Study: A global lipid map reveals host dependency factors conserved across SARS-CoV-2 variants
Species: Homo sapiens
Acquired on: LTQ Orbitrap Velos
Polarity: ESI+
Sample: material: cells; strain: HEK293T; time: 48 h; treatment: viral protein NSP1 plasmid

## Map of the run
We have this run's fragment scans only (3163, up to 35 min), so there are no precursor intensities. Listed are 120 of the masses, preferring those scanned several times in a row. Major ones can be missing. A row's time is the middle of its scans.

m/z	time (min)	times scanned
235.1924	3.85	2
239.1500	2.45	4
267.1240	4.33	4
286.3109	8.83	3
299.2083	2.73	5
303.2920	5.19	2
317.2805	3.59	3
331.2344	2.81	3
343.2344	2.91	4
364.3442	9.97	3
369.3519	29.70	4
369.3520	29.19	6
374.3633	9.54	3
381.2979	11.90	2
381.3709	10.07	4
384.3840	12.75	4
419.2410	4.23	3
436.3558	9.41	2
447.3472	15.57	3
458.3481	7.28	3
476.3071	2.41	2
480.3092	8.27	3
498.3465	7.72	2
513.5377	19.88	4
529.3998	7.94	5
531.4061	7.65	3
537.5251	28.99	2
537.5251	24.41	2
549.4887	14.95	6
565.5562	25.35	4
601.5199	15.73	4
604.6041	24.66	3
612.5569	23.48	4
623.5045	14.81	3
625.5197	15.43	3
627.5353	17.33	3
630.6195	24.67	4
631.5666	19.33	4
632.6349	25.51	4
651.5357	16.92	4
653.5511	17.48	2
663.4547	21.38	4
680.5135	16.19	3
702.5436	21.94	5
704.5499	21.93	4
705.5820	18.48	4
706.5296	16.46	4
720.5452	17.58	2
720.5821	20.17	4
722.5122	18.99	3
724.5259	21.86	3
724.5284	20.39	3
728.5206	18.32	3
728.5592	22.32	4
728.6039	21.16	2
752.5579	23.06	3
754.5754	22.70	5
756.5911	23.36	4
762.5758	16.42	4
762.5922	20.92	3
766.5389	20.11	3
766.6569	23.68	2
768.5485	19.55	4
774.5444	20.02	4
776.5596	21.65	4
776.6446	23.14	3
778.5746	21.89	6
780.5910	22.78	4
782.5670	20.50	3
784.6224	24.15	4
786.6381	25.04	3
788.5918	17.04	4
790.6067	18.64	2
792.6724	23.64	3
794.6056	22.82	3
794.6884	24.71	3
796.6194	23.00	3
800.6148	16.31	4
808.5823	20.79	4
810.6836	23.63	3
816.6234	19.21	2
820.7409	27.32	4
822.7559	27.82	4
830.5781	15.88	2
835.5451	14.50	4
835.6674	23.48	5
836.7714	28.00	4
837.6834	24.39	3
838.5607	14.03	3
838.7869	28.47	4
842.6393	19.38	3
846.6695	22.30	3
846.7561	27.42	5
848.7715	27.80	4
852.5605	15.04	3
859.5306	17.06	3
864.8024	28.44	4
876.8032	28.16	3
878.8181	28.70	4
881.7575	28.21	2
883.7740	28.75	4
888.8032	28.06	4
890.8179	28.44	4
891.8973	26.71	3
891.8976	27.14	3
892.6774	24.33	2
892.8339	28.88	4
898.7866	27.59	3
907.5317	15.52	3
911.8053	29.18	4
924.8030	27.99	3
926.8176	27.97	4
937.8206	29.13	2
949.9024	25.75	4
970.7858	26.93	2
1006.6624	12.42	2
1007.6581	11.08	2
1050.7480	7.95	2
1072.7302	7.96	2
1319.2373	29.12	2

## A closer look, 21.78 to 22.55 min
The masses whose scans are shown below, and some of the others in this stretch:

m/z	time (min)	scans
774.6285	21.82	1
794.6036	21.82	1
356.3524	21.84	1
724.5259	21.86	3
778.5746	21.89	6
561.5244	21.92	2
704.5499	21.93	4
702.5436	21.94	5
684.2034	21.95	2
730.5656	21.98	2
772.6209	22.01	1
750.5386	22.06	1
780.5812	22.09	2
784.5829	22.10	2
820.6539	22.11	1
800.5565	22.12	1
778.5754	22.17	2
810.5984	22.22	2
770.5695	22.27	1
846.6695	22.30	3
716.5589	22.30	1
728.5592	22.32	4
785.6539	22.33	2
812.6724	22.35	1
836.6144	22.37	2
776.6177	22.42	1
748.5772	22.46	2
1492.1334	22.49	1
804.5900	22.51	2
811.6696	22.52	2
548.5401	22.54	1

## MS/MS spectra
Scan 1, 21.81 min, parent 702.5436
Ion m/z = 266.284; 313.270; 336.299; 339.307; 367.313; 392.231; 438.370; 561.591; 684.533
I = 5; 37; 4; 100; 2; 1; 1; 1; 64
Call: Tentative composition C39H77NO7P+.

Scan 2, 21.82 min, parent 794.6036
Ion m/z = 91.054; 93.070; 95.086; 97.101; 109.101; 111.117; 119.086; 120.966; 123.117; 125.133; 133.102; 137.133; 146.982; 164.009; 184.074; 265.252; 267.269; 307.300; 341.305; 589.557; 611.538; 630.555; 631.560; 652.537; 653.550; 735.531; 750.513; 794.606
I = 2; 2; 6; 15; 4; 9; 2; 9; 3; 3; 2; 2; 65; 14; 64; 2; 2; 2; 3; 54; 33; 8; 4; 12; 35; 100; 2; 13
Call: A weak lead: PC O-36:2, C44H86NO7P, [M+Na]+. Estimated probability 0.63.
Fragment ions: 95.086 C7H11+ | 97.101 C7H13+ | 109.101 C8H13+ | 111.117 C8H15+ | 146.982 C2H5NaO4P+ | 164.009 C2H8NNaO4P+ | 589.557 C39H73O3+ | 611.538 C39H72NaO3+ | 735.531 C41H77NaO7P+ | 794.606 C44H86NNaO7P+ precursor

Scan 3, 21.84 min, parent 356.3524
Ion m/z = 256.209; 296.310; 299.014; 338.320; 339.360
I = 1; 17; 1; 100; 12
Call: Composition C22H46NO2+; not identified further.

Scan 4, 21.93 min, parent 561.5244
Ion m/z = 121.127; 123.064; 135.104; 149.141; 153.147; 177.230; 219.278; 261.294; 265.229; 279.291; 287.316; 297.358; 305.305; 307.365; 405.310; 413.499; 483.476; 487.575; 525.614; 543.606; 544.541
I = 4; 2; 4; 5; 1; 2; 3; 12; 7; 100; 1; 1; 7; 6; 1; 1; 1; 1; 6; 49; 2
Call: Tentative composition C37H69O3+. A better scan would help confirm this. Some main peaks are unassigned, so the spectrum may be mixed.

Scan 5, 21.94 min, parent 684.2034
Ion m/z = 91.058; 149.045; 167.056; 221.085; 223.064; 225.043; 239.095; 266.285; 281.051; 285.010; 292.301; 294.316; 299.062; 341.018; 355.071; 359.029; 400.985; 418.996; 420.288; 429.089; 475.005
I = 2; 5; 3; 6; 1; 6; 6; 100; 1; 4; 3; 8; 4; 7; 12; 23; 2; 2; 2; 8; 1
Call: Likely siloxane background ion. Estimated probability 0.95.

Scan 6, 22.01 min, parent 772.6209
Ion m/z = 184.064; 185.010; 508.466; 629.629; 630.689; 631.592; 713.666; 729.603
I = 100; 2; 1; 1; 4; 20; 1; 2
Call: Tentative composition C44H87NO7P+.

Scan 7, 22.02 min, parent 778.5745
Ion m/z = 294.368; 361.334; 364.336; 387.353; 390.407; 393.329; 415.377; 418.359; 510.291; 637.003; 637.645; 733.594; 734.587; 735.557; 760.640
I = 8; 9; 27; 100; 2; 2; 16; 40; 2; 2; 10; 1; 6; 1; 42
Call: Composition C45H81NO7P+; not identified further. A better scan would help confirm this.

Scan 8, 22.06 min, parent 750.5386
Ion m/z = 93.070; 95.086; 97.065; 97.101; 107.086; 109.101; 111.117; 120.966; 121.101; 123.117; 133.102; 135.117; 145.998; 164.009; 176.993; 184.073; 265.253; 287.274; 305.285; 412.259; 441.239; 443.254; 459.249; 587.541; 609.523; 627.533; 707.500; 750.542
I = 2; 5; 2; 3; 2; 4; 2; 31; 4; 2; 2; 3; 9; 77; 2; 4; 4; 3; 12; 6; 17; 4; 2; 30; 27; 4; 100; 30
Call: A weak lead: PE O-36:3, C41H78NO7P, [M+Na]+. Another ion of the same compound would help confirm this. Estimated probability 0.58.
Fragment ions: 95.086 C7H11+ | 145.998 C2H6NNaO3P+ | 164.009 C2H8NNaO4P+ | 305.285 C21H37O+ | 412.259 C20H40NNaO4P+ | 441.239 C21H39NaO6P+ | 443.254 C21H41NaO6P+ | 587.541 C39H71O3+ | 707.500 C39H73NaO7P+ | 750.542 C41H78NNaO7P+ precursor

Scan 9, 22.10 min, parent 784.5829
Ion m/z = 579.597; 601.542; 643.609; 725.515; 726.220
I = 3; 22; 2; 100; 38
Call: Tentative composition C42H84NNaO8P+. A better scan would help confirm this.

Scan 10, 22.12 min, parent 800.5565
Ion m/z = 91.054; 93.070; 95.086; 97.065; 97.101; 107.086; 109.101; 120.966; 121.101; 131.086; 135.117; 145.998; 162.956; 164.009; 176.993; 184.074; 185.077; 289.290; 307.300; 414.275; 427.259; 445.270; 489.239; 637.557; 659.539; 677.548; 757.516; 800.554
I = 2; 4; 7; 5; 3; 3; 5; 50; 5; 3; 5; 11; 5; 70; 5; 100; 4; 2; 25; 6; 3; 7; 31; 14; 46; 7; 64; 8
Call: Tentative composition C45H80NNaO7P+. Estimated probability 0.74. Class: Glycerophospholipids.
Fragment ions: 93.070 C7H9+ | 95.086 C7H11+ | 97.065 C6H9O+ | 109.101 C8H13+ | 121.101 C9H13+ | 135.117 C10H15+ | 145.998 C2H6NNaO3P+ | 164.009 C2H8NNaO4P+ | 176.993 C3H7NaO5P+ | 307.300 C21H39O+ | 414.275 C20H42NNaO4P+ | 445.270 C21H43NaO6P+ | 489.239 C25H39NaO6P+ | 637.557 C43H73O3+ | 757.516 C43H75NaO7P+ | 800.554 C45H80NNaO7P+ precursor

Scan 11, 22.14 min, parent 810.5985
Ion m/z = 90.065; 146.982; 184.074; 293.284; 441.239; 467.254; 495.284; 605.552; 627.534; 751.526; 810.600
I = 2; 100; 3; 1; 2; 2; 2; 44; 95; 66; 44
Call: Composition C44H86NNaO8P+; not identified further. A better scan would help confirm this. Estimated probability 0.92.
Fragment ions: 146.982 C2H5NaO4P+ | 605.552 C39H73O4+ | 751.526 C41H77NaO8P+ | 810.600 C44H86NNaO8P+ precursor

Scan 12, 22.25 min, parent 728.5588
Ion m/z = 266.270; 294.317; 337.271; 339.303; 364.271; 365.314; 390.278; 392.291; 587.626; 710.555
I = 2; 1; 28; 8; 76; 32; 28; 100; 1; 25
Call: Composition C41H79NO7P+; not identified further.

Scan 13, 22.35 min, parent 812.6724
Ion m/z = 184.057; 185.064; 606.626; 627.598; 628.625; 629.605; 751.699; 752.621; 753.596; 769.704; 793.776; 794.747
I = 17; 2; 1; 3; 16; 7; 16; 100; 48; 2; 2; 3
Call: Likely the lipid SM 42:3;O2 (C47H91N2O6P, [M+H]+). What was isolated is the M+1 isotope of that ion. Estimated probability 0.74.

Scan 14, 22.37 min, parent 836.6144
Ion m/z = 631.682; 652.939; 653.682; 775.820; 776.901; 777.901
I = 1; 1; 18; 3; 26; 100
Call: Tentative composition C46H88NNaO8P+. A better scan would help confirm this. Some main peaks are unassigned, so the spectrum may be mixed.

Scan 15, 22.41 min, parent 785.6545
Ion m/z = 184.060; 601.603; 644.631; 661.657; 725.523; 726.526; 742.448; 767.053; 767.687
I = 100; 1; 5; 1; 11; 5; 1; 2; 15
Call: Tentative composition C45H90N2O6P+. A better scan would help confirm this.

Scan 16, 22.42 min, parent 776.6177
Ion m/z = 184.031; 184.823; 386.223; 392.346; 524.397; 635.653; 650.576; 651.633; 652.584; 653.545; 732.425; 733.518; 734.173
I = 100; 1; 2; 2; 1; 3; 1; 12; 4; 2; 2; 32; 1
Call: Likely the lipid PC 35:0 (C43H86NO8P, [M+H]+). Estimated probability 0.89.

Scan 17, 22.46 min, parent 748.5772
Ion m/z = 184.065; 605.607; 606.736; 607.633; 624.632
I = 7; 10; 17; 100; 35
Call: Tentative composition C41H81NO8P+. What was isolated is the M+2 isotope of that ion.

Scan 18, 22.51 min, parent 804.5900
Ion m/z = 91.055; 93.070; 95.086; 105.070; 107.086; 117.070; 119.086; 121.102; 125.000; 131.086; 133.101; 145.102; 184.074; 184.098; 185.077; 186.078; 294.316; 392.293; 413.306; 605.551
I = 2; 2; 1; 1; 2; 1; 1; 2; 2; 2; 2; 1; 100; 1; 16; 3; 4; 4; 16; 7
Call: Composition C47H83NO7P+; not identified further. Estimated probability 0.98. Class: Glycerophospholipids.
Fragment ions: 184.074 C5H15NO4P+ | 413.306 C27H41O3+ | 605.551 C39H73O4+

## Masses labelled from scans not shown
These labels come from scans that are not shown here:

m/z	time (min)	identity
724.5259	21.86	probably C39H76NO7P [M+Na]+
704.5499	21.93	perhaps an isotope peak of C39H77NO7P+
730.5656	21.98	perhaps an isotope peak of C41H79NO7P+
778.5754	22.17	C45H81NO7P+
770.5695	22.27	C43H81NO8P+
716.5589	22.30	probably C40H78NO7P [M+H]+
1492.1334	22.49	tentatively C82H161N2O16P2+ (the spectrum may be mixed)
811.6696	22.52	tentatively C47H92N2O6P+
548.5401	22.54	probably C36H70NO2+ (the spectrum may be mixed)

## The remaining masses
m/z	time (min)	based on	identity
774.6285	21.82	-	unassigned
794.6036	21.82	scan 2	tentatively PC O-36:2, C44H86NO7P [M+Na]+
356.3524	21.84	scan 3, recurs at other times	probably C22H46NO2+ (perhaps background, or a peak's tail)
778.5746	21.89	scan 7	probably C45H81NO7P+
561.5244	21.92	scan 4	tentatively C37H69O3+ (the spectrum may be mixed)
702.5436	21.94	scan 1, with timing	probably [M+H]+ of the molecule that gives 724.5259 (C39H76NO7P)
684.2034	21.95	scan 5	probably a siloxane background ion
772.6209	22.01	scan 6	tentatively C44H87NO7P+
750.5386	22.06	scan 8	tentatively PE O-36:3, C41H78NO7P [M+Na]+
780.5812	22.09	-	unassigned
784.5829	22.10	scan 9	tentatively C42H84NNaO8P+
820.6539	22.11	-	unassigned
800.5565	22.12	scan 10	tentatively C45H80NNaO7P+
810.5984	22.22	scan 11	probably C44H86NNaO8P+
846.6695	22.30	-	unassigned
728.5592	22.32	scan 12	probably C41H79NO7P+
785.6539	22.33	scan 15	tentatively C45H90N2O6P+
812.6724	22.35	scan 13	perhaps an isotope peak of C47H92N2O6P+
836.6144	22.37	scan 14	tentatively C46H88NNaO8P+ (the spectrum may be mixed)
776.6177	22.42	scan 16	likely PC 35:0, C43H86NO8P [M+H]+
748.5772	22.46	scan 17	perhaps an isotope peak of C41H81NO8P+
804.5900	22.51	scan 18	C47H83NO7P+

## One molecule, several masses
- At 21.86 min, 2 masses probably come from one molecule, C39H76NO7P: 724.5259 [M+Na]+ and 702.5436 [M+H]+.